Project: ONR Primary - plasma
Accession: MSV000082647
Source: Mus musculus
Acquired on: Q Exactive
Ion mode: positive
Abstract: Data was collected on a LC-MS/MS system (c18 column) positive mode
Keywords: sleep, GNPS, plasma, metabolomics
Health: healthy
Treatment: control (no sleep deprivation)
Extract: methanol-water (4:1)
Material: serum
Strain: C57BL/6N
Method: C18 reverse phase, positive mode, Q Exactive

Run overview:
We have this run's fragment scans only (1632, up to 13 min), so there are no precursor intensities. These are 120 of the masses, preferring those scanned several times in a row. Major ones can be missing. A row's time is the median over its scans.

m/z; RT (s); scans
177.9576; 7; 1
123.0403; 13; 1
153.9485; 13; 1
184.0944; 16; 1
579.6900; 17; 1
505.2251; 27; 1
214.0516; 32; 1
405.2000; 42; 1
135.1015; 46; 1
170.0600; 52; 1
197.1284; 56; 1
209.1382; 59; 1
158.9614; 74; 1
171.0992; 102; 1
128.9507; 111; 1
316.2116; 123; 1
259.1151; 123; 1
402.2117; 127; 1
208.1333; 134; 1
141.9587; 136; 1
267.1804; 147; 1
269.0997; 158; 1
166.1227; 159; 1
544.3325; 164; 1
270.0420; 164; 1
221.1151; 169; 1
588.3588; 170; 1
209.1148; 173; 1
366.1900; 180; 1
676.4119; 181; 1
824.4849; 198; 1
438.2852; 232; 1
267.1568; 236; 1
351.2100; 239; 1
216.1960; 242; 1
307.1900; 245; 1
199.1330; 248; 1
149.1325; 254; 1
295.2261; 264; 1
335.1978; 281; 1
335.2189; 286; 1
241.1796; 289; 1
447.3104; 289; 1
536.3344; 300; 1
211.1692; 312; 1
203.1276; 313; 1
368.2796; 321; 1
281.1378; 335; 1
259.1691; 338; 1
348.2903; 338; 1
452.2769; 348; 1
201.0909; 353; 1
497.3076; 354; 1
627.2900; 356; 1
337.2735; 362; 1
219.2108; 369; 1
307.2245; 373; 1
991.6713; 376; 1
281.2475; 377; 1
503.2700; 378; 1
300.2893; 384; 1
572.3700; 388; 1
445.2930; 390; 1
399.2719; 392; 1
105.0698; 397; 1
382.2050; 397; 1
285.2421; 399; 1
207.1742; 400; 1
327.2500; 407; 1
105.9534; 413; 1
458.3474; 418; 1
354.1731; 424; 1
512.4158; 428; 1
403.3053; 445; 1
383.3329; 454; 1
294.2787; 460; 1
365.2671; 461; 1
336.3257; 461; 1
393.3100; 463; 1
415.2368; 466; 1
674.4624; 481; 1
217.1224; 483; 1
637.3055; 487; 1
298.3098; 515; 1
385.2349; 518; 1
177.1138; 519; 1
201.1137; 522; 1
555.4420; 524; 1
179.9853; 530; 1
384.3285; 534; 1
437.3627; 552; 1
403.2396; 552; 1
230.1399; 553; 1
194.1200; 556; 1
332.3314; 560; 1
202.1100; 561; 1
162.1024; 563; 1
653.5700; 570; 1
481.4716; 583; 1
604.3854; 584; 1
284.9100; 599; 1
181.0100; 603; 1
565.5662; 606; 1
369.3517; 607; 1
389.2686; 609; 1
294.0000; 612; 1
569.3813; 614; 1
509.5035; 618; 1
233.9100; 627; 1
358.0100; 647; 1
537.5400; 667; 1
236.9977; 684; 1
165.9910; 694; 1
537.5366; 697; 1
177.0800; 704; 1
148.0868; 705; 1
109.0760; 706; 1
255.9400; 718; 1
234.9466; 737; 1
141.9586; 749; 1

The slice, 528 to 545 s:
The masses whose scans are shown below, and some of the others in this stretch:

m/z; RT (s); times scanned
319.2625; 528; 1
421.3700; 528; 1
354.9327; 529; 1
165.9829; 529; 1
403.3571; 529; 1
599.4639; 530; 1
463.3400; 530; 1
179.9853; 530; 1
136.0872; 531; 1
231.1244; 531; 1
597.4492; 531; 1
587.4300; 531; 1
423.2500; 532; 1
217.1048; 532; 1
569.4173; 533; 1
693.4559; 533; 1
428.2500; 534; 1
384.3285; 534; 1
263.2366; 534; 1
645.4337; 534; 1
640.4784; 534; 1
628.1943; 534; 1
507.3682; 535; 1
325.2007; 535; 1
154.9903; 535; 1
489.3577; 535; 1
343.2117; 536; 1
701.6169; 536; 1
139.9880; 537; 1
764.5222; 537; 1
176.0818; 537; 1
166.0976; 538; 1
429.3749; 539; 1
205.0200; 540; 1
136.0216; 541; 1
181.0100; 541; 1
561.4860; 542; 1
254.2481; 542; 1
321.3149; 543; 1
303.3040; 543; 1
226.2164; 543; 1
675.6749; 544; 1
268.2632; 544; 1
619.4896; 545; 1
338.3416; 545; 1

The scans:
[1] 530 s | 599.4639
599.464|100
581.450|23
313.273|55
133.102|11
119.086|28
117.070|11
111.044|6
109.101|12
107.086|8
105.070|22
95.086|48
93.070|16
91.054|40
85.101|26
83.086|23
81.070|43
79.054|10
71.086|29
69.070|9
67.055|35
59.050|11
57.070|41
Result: Ion formula probably C36H64NaO5+.
Peak formulas, by exact mass: 599.464 precursor; 313.273 C19H37O3+; 133.102 C10H13+; 119.086 C9H11+; 117.070 C9H9+; 111.044 C6H7O2+; 109.101 C8H13+; 107.086 C8H11+; 105.070 C8H9+; 95.086 C7H11+; 93.070 C7H9+; 91.054 C7H7+; 85.101 C6H13+; 83.086 C6H11+; 81.070 C6H9+; 79.054 C6H7+; 71.086 C5H11+; 69.070 C5H9+; 67.055 C5H7+; 59.050 C3H7O+; 57.070 C4H9+

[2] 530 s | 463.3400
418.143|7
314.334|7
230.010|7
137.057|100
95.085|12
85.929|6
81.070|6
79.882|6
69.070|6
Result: Ion formula probably C26H48NaO5+. Another ion of the same compound would help confirm this.
Peak formulas, by exact mass: 137.057 C6H10NaO2+; 95.085 C7H11+; 81.070 C6H9+; 69.070 C5H9+

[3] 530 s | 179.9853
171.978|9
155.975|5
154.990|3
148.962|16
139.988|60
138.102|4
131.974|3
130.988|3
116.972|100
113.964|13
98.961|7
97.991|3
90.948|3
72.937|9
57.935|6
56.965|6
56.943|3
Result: Likely iron adduct ion: FeC5H6N3O+.

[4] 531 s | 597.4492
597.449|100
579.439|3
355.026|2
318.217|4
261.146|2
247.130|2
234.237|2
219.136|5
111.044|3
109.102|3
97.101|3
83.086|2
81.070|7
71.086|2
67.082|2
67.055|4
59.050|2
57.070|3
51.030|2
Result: Ion formula probably C36H62NaO5+. Another ion of the same compound would help confirm this.
Peak formulas, by exact mass: 597.449 precursor; 579.439 C36H60NaO4+ (loss of H2O); 261.146 C14H22NaO3+; 247.130 C13H20NaO3+; 219.136 C12H20NaO2+; 111.044 C6H7O2+; 109.102 C8H13+; 97.101 C7H13+; 83.086 C6H11+; 81.070 C6H9+; 71.086 C5H11+; 67.055 C5H7+; 59.050 C3H7O+; 57.070 C4H9+

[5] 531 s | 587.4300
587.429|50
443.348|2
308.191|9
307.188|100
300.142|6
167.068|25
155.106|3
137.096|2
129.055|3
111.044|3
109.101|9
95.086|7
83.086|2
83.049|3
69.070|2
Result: Fragments with one fitting formula: 109.101 C8H13+, 95.086 C7H11+.

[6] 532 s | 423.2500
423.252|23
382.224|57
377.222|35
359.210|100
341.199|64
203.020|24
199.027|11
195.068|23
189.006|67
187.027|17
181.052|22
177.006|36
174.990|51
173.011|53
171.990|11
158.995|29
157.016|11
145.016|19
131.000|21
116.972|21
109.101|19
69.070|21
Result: Fragments with one fitting formula: 109.101 C8H13+, 69.070 C5H9+.

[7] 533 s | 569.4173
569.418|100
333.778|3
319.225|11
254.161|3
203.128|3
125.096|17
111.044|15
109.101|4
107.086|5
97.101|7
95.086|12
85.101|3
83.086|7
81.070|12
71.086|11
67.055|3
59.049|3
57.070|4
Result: Ion formula probably C34H58NaO5+. Another ion of the same compound would help confirm this.
Peak formulas, by exact mass: 569.418 precursor; 319.225 C18H32NaO3+; 203.128 C10H19O4+; 125.096 C8H13O+; 111.044 C6H7O2+; 109.101 C8H13+; 107.086 C8H11+; 97.101 C7H13+; 95.086 C7H11+; 85.101 C6H13+; 83.086 C6H11+; 81.070 C6H9+; 71.086 C5H11+; 67.055 C5H7+; 59.049 C3H7O+; 57.070 C4H9+

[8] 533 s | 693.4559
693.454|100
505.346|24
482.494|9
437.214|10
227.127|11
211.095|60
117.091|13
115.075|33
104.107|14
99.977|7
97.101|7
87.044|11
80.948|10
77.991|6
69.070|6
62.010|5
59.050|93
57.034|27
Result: Ion formula probably C37H66NaO10+.
Peak formulas, by exact mass: 693.454 precursor; 437.214 C21H34NaO8+; 227.127 C12H19O4+; 211.095 C9H16NaO4+; 117.091 C6H13O2+; 115.075 C6H11O2+; 97.101 C7H13+; 87.044 C4H7O2+; 69.070 C5H9+; 59.050 C3H7O+; 57.034 C3H5O+

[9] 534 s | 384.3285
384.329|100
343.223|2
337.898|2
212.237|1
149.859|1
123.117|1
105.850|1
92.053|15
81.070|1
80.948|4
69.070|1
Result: Fragments with one fitting formula: 123.117 C9H15+, 81.070 C6H9+, 69.070 C5H9+.

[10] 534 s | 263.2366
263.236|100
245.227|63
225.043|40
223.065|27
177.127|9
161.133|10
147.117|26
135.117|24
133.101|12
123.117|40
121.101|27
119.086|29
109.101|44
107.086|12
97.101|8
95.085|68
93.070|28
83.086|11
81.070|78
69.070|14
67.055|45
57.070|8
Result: Composition C18H31O+; not identified further. Class: Fatty Acyls.
Peak formulas, by exact mass: 263.236 precursor; 245.227 C18H29+ (loss of H2O); 177.127 C12H17O+ (loss of C6H14); 161.133 C12H17+; 147.117 C11H15+; 135.117 C10H15+; 133.101 C10H13+; 123.117 C9H15+; 121.101 C9H13+; 119.086 C9H11+; 109.101 C8H13+; 107.086 C8H11+; 97.101 C7H13+; 95.085 C7H11+; 93.070 C7H9+; 83.086 C6H11+; 81.070 C6H9+; 69.070 C5H9+; 67.055 C5H7+; 57.070 C4H9+

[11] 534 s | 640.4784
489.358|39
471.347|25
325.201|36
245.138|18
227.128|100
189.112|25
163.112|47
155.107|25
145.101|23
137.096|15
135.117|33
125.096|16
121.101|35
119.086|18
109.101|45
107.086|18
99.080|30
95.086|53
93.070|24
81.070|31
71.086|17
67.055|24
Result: Ion formula probably C36H66NO8+.
Peak formulas, by exact mass: 325.201 C18H29O5+; 245.138 C12H21O5+; 227.128 C12H19O4+; 189.112 C9H17O4+; 163.112 C11H15O+; 155.107 C9H15O2+; 145.101 C11H13+; 137.096 C9H13O+; 135.117 C10H15+; 125.096 C8H13O+; 121.101 C9H13+; 119.086 C9H11+; 109.101 C8H13+; 107.086 C8H11+; 99.080 C6H11O+; 95.086 C7H11+; 93.070 C7H9+; 81.070 C6H9+; 71.086 C5H11+; 67.055 C5H7+

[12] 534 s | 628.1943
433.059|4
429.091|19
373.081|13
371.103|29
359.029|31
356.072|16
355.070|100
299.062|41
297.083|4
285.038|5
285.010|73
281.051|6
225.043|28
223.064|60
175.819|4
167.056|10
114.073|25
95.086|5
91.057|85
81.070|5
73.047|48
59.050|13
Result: Likely siloxane background ion.

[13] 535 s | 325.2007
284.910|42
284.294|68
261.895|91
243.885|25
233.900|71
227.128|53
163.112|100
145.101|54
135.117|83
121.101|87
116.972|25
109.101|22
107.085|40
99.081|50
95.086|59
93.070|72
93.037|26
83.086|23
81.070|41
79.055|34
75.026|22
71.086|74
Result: Ion formula probably C18H29O5+.
Peak formulas, by exact mass: 227.128 C12H19O4+ (loss of C6H10O); 163.112 C11H15O+; 145.101 C11H13+; 135.117 C10H15+; 121.101 C9H13+; 109.101 C8H13+; 107.085 C8H11+; 99.081 C6H11O+; 95.086 C7H11+; 93.070 C7H9+; 83.086 C6H11+; 81.070 C6H9+; 79.055 C6H7+; 71.086 C5H11+

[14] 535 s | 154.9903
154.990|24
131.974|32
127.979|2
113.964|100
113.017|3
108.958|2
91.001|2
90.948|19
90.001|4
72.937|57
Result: Likely inorganic or metal-containing ion.

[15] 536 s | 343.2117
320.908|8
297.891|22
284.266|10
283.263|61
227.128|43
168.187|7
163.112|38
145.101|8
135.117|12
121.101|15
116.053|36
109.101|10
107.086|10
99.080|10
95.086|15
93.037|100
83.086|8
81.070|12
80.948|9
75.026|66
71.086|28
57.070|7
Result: Ion formula probably C18H31O6+. Much of the strong signal is not assigned to this ion.

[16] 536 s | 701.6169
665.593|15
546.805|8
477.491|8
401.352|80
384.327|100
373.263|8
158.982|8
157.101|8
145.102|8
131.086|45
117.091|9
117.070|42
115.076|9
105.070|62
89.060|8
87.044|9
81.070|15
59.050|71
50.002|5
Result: Ion formula probably C44H81N2O4+.
Ranked candidates for C44H80N2O4 [M+H]+: CCCCCCC(O)CCCCCCCCCCC(=O)NCc1cccc(CNC(=O)CCCCCCCCCCC(O)CCCCCC)c1 (0.32); CCCCCCC(O)CCCCCCCCCCC(=O)NCc1ccc(CNC(=O)CCCCCCCCCCC(O)CCCCCC)cc1 (0.08); CCC(O)CCCCCCCCCCCCCCC(=O)NCc1cccc(CNC(=O)CCCCCCCCCCCCCCC(O)CC)c1 (0.03); CCCC(O)CCCCCCCCCCCCCC(=O)NCc1cccc(CNC(=O)CCCCCCCCCCCCCC(O)CCC)c1 (0.03); not listed (0.54)
Peak formulas, by exact mass: 401.352 C26H45N2O+; 384.327 C26H42NO+; 157.101 C12H13+; 145.102 C11H13+; 131.086 C10H11+; 117.091 C6H13O2+; 117.070 C9H9+; 115.076 C6H11O2+; 105.070 C8H9+; 87.044 C4H7O2+; 81.070 C6H9+; 59.050 C3H7O+; 50.002 C3N+

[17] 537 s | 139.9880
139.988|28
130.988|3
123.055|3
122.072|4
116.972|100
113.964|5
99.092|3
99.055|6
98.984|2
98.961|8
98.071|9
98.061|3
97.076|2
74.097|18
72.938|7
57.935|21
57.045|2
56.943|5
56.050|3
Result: Likely nickel adduct ion: NiC4H6N2+.

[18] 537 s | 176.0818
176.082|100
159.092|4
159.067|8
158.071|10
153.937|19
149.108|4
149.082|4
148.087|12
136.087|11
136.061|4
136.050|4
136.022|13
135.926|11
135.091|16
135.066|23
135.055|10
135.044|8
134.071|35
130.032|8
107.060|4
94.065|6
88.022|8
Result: Composition C9H10N3O+; not identified further.

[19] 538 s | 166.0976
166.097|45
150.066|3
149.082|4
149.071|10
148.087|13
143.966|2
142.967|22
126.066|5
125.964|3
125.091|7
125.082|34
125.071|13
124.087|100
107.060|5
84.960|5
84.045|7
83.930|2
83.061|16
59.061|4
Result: C8H12N3O+; most likely C8H11N3O as [M+H]+. No structure assigned.
Ranked candidates for C8H11N3O [M+H]+: N-(2,5-dimethylpyrimidin-4-yl)acetamide, CC(=O)Nc1nc(C)ncc1C (in silico) (0.09); CC(=O)Nc1cnc(C)nc1C (in silico) (0.04); CC(=O)Nc1nc(C)cnc1C (in silico) (0.04); not listed (0.83)
Peak formulas, by exact mass: 166.097 precursor; 149.071 C8H9N2O+ (loss of NH3); 148.087 C8H10N3+ (loss of H2O); 126.066 C5H8N3O+ (loss of C3H4); 125.071 C6H9N2O+ (loss of C2H3N); 124.087 C6H10N3+ (loss of C2H2O); 107.060 C6H7N2+ (loss of C2H5NO); 84.045 C4H6NO+ (loss of C4H6N2); 83.061 C4H7N2+ (loss of C4H5NO); 59.061 C2H7N2+

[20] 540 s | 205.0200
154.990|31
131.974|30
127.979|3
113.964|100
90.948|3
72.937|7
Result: Likely inorganic or metal-containing ion.

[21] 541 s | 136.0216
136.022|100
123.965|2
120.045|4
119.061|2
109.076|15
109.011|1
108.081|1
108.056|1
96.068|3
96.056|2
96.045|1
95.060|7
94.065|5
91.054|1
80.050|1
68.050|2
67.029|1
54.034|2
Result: Ion formula probably C7H6NS+. This spectrum alone may not be enough to confirm it.

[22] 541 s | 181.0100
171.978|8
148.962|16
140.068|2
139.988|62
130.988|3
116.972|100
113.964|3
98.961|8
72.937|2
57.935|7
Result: Likely inorganic or metal-containing ion.

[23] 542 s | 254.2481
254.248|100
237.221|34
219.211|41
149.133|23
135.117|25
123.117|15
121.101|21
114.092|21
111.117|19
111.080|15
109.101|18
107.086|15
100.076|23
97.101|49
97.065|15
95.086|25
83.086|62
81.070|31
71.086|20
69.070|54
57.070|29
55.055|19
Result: C16H32NO+; most likely C16H31NO as [M+H]+. No structure assigned.
Peak formulas, by exact mass: 254.248 precursor; 237.221 C16H29O+ (loss of NH3); 219.211 C16H27+ (loss of H2O + NH3); 135.117 C10H15+; 123.117 C9H15+; 121.101 C9H13+; 114.092 C6H12NO+; 111.117 C8H15+; 111.080 C7H11O+; 109.101 C8H13+; 107.086 C8H11+; 100.076 C5H10NO+; 97.101 C7H13+; 97.065 C6H9O+; 95.086 C7H11+; 83.086 C6H11+; 81.070 C6H9+; 71.086 C5H11+; 69.070 C5H9+; 57.070 C4H9+; 55.055 C4H7+

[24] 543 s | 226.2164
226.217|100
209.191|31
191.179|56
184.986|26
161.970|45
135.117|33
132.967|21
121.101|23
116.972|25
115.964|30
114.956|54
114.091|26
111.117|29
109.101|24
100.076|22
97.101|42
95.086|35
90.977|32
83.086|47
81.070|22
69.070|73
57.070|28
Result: Composition C14H28NO+; not identified further.
Peak formulas, by exact mass: 226.217 precursor; 209.191 C14H25O+ (loss of NH3); 191.179 C14H23+ (loss of H2O + NH3); 121.101 C9H13+; 114.091 C6H12NO+; 111.117 C8H15+; 109.101 C8H13+; 100.076 C5H10NO+; 97.101 C7H13+; 95.086 C7H11+; 83.086 C6H11+; 81.070 C6H9+; 69.070 C5H9+; 57.070 C4H9+

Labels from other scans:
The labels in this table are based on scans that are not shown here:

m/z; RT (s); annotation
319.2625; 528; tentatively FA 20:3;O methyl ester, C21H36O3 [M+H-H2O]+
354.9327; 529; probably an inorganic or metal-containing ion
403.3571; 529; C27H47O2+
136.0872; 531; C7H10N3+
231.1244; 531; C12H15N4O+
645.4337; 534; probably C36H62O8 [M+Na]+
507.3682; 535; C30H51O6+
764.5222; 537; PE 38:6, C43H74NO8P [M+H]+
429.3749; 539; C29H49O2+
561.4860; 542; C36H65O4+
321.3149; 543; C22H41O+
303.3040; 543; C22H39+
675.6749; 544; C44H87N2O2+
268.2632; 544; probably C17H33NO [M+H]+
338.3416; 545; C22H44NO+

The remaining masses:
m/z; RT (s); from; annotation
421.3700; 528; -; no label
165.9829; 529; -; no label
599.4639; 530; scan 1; tentatively C36H64NaO5+
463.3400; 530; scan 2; tentatively C26H48NaO5+
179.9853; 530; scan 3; probably an iron adduct ion
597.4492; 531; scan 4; tentatively C36H62NaO5+
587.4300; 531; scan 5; no label
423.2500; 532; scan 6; no label
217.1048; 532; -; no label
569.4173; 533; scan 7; tentatively C34H58NaO5+
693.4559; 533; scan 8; tentatively C37H66NaO10+
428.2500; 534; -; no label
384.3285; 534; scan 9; no label
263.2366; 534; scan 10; C18H31O+
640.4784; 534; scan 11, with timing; probably [M+NH4]+ of the molecule that gives 645.4337 (C36H62O8)
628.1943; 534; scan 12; probably a siloxane background ion
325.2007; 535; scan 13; tentatively C18H29O5+
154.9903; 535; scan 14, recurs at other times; probably an inorganic or metal-containing ion (perhaps background, or a peak's tail)
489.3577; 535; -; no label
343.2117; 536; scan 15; tentatively C18H31O6+ (the spectrum may be mixed)
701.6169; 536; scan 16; tentatively C44H81N2O4+
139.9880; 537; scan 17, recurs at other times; probably a nickel adduct ion (perhaps background, or a peak's tail)
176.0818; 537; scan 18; probably C9H10N3O+
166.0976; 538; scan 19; probably C8H11N3O [M+H]+
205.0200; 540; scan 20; probably an inorganic or metal-containing ion
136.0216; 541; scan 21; tentatively C7H6NS+
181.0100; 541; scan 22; probably an inorganic or metal-containing ion
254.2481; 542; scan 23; probably C16H31NO [M+H]+
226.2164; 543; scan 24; C14H28NO+
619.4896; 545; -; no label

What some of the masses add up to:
- At 534 s, 2 masses probably come from one molecule, C36H62O8: 645.4337 [M+Na]+ and 640.4784 [M+NH4]+.